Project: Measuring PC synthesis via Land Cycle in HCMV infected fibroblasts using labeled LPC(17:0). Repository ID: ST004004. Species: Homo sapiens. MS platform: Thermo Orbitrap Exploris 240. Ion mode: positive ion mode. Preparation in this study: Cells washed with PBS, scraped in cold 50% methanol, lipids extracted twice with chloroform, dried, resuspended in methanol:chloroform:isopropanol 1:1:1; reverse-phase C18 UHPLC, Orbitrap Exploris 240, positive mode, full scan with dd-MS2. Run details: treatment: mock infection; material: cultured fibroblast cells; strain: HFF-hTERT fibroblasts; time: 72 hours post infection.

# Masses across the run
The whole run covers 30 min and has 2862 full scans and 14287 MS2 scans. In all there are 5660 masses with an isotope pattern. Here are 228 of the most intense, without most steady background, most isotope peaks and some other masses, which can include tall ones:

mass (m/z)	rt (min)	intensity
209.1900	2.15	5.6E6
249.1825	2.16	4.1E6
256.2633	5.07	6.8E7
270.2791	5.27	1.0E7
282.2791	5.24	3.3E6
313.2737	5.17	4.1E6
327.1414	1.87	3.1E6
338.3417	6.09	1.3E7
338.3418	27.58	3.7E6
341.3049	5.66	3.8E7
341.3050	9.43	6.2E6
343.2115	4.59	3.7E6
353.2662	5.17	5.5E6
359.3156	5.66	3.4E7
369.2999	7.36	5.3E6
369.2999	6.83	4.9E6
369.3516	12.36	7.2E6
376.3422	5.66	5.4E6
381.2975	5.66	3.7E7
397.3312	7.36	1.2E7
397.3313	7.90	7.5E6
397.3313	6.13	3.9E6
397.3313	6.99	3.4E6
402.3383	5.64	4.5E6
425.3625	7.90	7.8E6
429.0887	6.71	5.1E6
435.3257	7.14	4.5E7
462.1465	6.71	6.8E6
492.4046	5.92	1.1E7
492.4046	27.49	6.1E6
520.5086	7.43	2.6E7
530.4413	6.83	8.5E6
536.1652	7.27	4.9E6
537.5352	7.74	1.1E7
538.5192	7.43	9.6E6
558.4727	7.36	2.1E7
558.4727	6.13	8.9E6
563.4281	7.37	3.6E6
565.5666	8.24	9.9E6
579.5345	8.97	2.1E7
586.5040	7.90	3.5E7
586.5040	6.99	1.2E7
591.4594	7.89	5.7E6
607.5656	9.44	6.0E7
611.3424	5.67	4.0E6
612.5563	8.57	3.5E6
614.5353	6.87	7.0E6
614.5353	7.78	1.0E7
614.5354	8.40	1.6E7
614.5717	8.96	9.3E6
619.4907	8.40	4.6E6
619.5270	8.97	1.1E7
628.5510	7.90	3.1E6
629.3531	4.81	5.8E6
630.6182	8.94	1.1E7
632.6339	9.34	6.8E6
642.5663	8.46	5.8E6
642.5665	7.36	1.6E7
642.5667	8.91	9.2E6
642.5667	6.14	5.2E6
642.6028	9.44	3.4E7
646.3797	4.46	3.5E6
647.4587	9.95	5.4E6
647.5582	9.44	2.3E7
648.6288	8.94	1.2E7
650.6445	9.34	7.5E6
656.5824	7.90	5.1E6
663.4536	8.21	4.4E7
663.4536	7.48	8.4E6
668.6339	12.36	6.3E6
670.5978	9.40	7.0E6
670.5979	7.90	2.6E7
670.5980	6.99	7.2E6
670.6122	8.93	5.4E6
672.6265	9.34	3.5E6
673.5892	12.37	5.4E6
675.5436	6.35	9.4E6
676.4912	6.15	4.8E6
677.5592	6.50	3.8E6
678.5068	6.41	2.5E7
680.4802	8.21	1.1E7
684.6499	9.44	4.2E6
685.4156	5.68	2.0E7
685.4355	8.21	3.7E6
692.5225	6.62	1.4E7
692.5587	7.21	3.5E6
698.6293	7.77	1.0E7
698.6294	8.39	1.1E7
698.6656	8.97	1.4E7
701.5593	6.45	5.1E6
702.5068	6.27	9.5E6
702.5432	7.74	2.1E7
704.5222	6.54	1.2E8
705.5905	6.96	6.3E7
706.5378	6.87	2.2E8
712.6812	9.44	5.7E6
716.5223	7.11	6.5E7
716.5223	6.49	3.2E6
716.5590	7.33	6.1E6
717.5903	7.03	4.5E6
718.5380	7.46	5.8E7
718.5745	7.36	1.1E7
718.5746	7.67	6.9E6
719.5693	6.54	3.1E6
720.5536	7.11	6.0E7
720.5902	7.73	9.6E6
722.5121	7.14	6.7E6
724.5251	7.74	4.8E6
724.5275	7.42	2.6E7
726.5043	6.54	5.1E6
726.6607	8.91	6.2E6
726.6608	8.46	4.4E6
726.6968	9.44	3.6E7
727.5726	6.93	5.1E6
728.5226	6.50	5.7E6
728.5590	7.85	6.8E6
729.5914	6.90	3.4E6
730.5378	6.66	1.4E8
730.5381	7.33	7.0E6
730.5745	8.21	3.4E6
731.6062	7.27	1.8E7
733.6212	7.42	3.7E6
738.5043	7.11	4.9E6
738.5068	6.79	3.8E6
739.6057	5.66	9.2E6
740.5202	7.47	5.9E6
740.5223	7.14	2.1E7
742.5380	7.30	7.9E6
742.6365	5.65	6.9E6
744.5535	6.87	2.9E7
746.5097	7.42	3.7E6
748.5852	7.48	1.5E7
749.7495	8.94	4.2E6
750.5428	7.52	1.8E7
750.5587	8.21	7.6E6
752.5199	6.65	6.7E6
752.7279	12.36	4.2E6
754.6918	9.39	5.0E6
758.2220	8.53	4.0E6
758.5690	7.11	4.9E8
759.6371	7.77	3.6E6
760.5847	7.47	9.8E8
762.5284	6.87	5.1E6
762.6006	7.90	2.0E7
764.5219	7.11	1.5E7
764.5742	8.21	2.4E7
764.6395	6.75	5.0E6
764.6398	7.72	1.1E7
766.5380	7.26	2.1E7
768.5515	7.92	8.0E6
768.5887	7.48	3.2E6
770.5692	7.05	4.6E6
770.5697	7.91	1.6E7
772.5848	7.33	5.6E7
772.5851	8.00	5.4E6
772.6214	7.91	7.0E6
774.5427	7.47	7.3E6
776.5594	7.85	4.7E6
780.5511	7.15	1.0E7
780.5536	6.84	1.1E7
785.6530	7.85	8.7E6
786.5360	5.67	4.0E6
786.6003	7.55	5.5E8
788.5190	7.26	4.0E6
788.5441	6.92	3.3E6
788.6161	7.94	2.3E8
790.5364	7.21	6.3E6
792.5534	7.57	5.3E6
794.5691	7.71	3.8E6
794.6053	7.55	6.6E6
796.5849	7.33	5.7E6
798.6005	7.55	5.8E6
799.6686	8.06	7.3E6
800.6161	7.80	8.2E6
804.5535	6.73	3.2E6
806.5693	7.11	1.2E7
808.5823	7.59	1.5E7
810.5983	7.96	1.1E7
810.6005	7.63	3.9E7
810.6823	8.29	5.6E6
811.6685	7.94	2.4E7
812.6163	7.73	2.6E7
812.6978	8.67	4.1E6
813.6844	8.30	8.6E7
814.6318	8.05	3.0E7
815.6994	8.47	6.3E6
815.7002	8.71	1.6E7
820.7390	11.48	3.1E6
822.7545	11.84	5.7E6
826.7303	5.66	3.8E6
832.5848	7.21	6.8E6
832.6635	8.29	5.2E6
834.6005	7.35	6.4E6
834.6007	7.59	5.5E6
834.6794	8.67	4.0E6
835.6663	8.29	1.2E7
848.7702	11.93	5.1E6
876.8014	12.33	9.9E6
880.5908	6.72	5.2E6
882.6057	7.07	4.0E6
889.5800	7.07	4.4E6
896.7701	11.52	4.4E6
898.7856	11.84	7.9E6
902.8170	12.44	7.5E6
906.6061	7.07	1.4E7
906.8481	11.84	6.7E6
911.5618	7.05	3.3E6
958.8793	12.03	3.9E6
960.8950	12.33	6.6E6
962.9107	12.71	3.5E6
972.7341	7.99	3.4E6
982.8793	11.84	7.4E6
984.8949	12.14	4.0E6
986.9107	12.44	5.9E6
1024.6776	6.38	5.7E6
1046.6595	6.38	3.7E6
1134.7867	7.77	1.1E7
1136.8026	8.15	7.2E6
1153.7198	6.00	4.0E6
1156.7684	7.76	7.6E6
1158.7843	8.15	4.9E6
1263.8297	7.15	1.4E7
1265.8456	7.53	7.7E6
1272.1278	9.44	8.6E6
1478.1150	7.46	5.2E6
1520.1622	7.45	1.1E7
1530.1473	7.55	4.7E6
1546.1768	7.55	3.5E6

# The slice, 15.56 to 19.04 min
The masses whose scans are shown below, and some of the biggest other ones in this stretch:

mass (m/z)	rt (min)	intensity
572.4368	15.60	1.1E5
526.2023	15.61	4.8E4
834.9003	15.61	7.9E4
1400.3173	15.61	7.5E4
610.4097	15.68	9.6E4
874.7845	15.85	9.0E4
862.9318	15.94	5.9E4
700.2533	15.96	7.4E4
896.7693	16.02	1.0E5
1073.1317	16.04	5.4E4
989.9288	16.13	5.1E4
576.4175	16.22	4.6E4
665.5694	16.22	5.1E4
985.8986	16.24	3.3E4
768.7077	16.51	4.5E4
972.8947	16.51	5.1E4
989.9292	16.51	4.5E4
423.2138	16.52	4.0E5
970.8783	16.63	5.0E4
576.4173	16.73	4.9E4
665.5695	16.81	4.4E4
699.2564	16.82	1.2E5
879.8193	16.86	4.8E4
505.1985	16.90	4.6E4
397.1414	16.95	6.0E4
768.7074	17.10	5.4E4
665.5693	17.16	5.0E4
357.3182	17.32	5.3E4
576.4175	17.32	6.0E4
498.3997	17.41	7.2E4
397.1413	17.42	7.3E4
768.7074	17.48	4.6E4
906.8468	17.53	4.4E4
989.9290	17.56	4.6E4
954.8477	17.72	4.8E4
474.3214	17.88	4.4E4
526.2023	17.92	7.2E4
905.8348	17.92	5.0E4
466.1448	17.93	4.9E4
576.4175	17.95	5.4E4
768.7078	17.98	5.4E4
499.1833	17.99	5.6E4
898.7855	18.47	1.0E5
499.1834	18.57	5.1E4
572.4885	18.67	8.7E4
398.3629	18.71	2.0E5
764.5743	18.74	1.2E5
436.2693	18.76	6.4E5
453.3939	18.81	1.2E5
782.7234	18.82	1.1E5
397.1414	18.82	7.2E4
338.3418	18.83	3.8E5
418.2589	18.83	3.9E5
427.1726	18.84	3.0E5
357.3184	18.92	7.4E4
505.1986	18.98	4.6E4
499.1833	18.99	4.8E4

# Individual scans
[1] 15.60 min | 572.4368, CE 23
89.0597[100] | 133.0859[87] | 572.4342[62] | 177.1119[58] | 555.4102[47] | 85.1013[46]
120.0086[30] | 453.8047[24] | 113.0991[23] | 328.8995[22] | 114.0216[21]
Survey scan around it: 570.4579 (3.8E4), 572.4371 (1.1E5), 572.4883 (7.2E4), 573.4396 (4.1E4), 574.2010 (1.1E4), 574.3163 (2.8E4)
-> Composition C28H62NO10+; not identified further. (p = 0.99). Likely class: Organooxygen compounds.
Annotated peaks: 85.1013 C6H13+; 89.0597 C4H9O2+; 133.0859 C6H13O3+; 177.1119 C8H17O4+; 555.4102 C28H59O10+ loss of NH3; 572.4342 C28H62NO10+ precursor

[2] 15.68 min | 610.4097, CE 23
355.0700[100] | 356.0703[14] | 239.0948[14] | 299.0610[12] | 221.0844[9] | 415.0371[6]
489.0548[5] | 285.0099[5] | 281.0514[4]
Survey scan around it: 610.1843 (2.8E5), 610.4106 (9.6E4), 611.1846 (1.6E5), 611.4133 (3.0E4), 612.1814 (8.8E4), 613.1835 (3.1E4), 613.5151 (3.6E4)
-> Reads as siloxane background ion. (p = 0.95) The spectrum may be mixed.

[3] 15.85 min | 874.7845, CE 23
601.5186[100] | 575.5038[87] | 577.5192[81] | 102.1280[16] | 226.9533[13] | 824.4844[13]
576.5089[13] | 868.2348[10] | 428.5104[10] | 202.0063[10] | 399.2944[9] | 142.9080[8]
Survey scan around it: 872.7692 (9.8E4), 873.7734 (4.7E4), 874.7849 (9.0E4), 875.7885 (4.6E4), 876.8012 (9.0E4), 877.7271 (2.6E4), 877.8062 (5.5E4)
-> Composition C55H104NO6+; not identified further. (p = 1.00). Likely class: Glycerolipids.
Annotated peaks: 575.5038 C37H67O4+; 577.5192 C37H69O4+; 601.5186 C39H69O4+

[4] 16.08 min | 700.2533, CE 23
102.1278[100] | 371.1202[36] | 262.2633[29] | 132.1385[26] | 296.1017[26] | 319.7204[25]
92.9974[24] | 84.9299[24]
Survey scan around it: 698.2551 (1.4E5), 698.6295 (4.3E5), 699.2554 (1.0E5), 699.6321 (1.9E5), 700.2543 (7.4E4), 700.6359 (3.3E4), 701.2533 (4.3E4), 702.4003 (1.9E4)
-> No confident match or formula. The spectrum may be mixed.

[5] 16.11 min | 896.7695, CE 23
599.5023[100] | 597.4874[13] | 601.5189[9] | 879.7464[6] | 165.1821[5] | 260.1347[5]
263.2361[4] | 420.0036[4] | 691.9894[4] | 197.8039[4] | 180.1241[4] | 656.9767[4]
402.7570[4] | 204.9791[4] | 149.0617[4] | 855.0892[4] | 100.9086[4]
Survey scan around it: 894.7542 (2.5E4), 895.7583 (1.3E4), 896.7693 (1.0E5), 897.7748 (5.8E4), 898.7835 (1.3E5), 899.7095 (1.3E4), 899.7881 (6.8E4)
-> Tentative composition C55H103NNaO6+. This ion alone may not settle the call. (p = 0.90).
Annotated peaks: 263.2361 C18H31O+; 601.5189 C39H69O4+

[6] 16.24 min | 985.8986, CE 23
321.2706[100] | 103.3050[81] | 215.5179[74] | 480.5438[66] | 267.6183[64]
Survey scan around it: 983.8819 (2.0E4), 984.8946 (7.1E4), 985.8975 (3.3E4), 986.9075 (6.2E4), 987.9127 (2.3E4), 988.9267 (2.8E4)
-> Tentative composition C63H118NO6+. The selected precursor is its M+1 isotope peak.

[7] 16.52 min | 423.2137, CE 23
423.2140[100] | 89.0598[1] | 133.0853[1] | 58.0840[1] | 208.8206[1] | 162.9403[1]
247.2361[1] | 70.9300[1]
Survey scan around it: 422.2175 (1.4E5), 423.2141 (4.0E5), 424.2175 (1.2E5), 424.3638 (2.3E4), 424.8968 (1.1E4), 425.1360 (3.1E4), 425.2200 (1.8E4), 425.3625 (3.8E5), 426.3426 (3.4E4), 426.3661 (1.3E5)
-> Tentative composition C24H32NaO5+. This ion alone may not settle the call.

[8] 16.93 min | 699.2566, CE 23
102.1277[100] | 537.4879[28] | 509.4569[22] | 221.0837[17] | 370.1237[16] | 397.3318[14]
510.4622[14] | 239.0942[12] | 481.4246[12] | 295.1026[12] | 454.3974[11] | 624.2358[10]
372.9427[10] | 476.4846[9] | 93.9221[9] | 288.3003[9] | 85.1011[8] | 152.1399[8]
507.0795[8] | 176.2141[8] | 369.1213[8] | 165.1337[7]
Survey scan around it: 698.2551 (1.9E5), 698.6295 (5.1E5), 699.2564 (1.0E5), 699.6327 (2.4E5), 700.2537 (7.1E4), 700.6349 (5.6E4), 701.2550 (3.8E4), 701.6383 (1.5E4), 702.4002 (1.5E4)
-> Not annotated. The spectrum may be mixed.

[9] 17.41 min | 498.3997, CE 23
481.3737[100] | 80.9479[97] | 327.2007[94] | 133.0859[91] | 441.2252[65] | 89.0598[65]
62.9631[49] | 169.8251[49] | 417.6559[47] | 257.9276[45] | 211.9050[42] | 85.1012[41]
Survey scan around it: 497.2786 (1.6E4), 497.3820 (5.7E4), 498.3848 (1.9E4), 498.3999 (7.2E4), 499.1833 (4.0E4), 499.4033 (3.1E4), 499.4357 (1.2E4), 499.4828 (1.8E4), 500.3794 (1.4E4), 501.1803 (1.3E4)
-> [M+NH4]+ of C25H52O8; a weak lead is CCCCCCCCCCCOCCOCCOCCOCCOCCOCCOCCO or something close to it.

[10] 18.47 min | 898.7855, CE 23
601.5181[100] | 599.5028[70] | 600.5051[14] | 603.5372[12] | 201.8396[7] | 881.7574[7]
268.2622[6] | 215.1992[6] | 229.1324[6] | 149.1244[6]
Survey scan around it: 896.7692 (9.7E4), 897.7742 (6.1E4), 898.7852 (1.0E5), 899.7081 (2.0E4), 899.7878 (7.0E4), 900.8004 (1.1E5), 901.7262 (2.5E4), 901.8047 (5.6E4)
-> Ion C57H104NO6+, likely [M+NH4]+ of C57H100O6; structure open. (p = 0.97). Likely class: Glycerolipids.
Annotated peaks: 599.5028 C39H67O4+; 601.5181 C39H69O4+; 881.7574 C57H101O6+ loss of NH3

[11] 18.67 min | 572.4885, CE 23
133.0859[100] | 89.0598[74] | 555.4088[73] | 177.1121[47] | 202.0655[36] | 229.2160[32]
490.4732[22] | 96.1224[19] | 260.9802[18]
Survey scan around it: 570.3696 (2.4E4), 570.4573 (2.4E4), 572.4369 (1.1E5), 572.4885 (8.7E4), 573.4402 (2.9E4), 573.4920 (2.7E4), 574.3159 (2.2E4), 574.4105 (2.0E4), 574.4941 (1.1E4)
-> Unknown. The spectrum may be mixed.

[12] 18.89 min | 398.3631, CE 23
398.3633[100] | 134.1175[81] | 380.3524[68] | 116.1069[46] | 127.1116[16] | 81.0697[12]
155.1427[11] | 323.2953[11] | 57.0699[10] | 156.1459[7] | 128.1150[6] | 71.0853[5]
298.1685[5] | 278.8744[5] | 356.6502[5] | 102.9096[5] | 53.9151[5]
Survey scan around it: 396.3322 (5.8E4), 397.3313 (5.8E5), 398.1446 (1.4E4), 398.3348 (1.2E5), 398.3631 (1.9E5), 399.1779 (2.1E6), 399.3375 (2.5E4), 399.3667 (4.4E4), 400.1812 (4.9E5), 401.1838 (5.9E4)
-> Tentatively the lipid FA 18:1 amide of diisopropanolamine (C24H47NO3, [M+H]+). (p = 0.60).
Annotated peaks: 57.0699 C4H9+; 71.0853 C5H11+; 81.0697 C6H9+; 116.1069 C6H14NO+; 127.1116 C8H15O+; 134.1175 C6H16NO2+; 155.1427 C10H19O+; 323.2953 C21H39O2+ loss of C3H9NO; 380.3524 C24H46NO2+ loss of H2O; 398.3633 C24H48NO3+ precursor

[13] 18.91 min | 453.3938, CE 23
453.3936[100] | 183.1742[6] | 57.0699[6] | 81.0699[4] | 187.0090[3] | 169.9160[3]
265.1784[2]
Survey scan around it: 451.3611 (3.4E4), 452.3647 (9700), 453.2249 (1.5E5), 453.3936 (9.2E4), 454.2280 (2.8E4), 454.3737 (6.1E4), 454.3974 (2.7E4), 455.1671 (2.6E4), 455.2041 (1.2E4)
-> Tentative composition C28H53O4+. (p = 0.82) The spectrum may be mixed.
Possible structures for C28H52O4 [M+H]+ (probability): 27% didecyl cyclohexane-1,2-dicarboxylate, CCCCCCCCCCOC(=O)C1CCCCC1C(=O)OCCCCCCCCCC; 7% bis(8-methylnonyl) cyclohexane-1,2-dicarboxylate, CC(C)CCCCCCCOC(=O)C1CCCCC1C(=O)OCCCCCCCC(C)C; 4% bis(3,3,6-trimethylheptyl) cyclohexane-1,4-dicarboxylate, CC(C)CCC(C)(C)CCOC(=O)C1CCC(C(=O)OCCC(C)(C)CCC(C)C)CC1; 4% CC(C)CCCCCCCCCOC(=O)C1CCCCC1C(=O)OCCCCCC(C)C; 58% none of these
Annotated peaks: 57.0699 C4H9+; 81.0699 C6H9+; 183.1742 C12H23O+; 453.3936 C28H53O4+ precursor

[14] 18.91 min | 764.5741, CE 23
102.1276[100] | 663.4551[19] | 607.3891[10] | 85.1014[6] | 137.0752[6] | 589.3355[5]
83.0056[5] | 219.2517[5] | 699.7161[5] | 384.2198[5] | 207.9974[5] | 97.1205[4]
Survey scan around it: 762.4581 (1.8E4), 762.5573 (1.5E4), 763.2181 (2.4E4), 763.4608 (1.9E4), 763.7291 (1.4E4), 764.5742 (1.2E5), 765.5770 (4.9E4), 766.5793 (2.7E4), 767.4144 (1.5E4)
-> No annotation.

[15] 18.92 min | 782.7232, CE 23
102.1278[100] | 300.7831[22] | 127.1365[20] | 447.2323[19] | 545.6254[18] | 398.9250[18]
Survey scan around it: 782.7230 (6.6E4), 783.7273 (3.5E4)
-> Tentative composition C48H96NO6+. (p = 0.87)

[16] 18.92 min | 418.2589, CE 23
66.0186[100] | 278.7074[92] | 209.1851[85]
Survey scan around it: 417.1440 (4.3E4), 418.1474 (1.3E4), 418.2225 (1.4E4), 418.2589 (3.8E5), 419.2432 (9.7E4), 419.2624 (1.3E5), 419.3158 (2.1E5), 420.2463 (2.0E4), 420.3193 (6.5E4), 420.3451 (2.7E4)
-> Tentative composition C24H36NO5+.

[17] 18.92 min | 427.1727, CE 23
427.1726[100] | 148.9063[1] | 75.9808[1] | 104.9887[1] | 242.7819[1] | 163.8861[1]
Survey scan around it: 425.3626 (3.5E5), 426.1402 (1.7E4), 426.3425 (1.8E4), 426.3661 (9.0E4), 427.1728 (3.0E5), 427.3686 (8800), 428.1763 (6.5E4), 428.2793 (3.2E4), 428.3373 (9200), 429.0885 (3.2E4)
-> Tentative composition C22H28NaO7+. This scan alone may not settle the call.

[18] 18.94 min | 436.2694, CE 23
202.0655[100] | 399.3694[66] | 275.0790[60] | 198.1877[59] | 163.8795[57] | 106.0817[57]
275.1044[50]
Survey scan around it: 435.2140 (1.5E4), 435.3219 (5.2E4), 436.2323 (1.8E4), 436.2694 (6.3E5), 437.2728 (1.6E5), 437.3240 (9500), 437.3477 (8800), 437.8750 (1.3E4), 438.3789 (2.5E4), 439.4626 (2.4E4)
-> Tentative composition C24H38NO6+. Much of the strong signal is not assigned to this ion.

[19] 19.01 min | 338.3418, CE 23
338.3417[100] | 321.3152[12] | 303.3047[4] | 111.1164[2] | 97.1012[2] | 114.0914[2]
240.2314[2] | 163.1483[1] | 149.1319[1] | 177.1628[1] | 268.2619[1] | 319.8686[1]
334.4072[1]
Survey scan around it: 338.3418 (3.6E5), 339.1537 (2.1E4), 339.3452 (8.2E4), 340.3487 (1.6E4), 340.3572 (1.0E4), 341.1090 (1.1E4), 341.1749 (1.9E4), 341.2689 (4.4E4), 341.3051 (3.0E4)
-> Tentatively the lipid FA 22:1 amide (C22H43NO, [M+H]+). (p = 0.69).
Annotated peaks: 97.1012 C7H13+; 111.1164 C8H15+; 114.0914 C6H12NO+; 149.1319 C11H17+; 163.1483 C12H19+; 177.1628 C13H21+; 240.2314 C15H30NO+ loss of C7H14; 303.3047 C22H39+ loss of H2O + NH3; 321.3152 C22H41O+ loss of NH3; 338.3417 C22H44NO+ precursor

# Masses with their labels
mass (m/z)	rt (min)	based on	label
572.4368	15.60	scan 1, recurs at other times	C28H62NO10+ (perhaps background, or a peak's tail)
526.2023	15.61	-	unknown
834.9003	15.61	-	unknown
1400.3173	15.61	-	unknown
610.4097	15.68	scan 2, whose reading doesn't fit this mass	unknown
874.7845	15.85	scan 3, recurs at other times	C55H104NO6+ (perhaps background, or a peak's tail)
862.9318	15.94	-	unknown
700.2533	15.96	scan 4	unknown
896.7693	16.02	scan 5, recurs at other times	tentatively C55H103NNaO6+ (perhaps background, or a peak's tail)
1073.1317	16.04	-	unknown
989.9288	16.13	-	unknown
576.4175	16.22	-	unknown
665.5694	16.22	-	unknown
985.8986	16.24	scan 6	perhaps an isotope peak of C63H118NO6+
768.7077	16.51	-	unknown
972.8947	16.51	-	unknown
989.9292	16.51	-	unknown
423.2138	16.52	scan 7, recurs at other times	tentatively C24H32NaO5+ (perhaps background, or a peak's tail)
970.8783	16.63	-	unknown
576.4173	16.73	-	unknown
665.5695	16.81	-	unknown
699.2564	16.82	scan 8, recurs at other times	unknown (perhaps background, or a peak's tail)
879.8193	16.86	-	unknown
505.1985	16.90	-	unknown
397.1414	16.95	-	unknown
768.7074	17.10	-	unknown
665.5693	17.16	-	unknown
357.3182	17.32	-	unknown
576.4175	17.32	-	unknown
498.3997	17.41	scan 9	tentatively CCCCCCCCCCCOCCOCCOCCOCCOCCOCCOCCO or an isomer, C25H52O8 [M+NH4]+, usually a lab contaminant
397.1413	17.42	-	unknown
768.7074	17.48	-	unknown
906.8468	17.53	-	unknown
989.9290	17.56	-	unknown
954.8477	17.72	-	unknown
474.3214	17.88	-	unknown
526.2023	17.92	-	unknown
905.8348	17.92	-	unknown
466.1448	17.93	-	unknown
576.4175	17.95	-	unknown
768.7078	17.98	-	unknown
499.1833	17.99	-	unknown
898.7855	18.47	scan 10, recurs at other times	probably C57H100O6 [M+NH4]+ (perhaps background, or a peak's tail)
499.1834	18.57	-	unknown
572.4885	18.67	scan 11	unknown
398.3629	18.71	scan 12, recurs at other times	tentatively FA 18:1 amide of diisopropanolamine, C24H47NO3 [M+H]+, usually a lab contaminant (perhaps background, or a peak's tail)
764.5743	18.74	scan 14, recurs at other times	unknown (perhaps background, or a peak's tail)
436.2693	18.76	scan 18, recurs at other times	tentatively C24H38NO6+ (the spectrum may be mixed) (perhaps background, or a peak's tail)
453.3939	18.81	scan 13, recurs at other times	tentatively C28H53O4+ (the spectrum may be mixed) (perhaps background, or a peak's tail)
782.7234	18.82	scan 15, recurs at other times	tentatively C48H96NO6+ (perhaps background, or a peak's tail)
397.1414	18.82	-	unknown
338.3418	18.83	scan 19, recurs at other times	tentatively FA 22:1 amide, C22H43NO [M+H]+, usually a lab contaminant (perhaps background, or a peak's tail)
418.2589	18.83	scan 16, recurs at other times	tentatively C24H36NO5+ (perhaps background, or a peak's tail)
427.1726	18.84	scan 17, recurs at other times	tentatively C22H28NaO7+ (perhaps background, or a peak's tail)
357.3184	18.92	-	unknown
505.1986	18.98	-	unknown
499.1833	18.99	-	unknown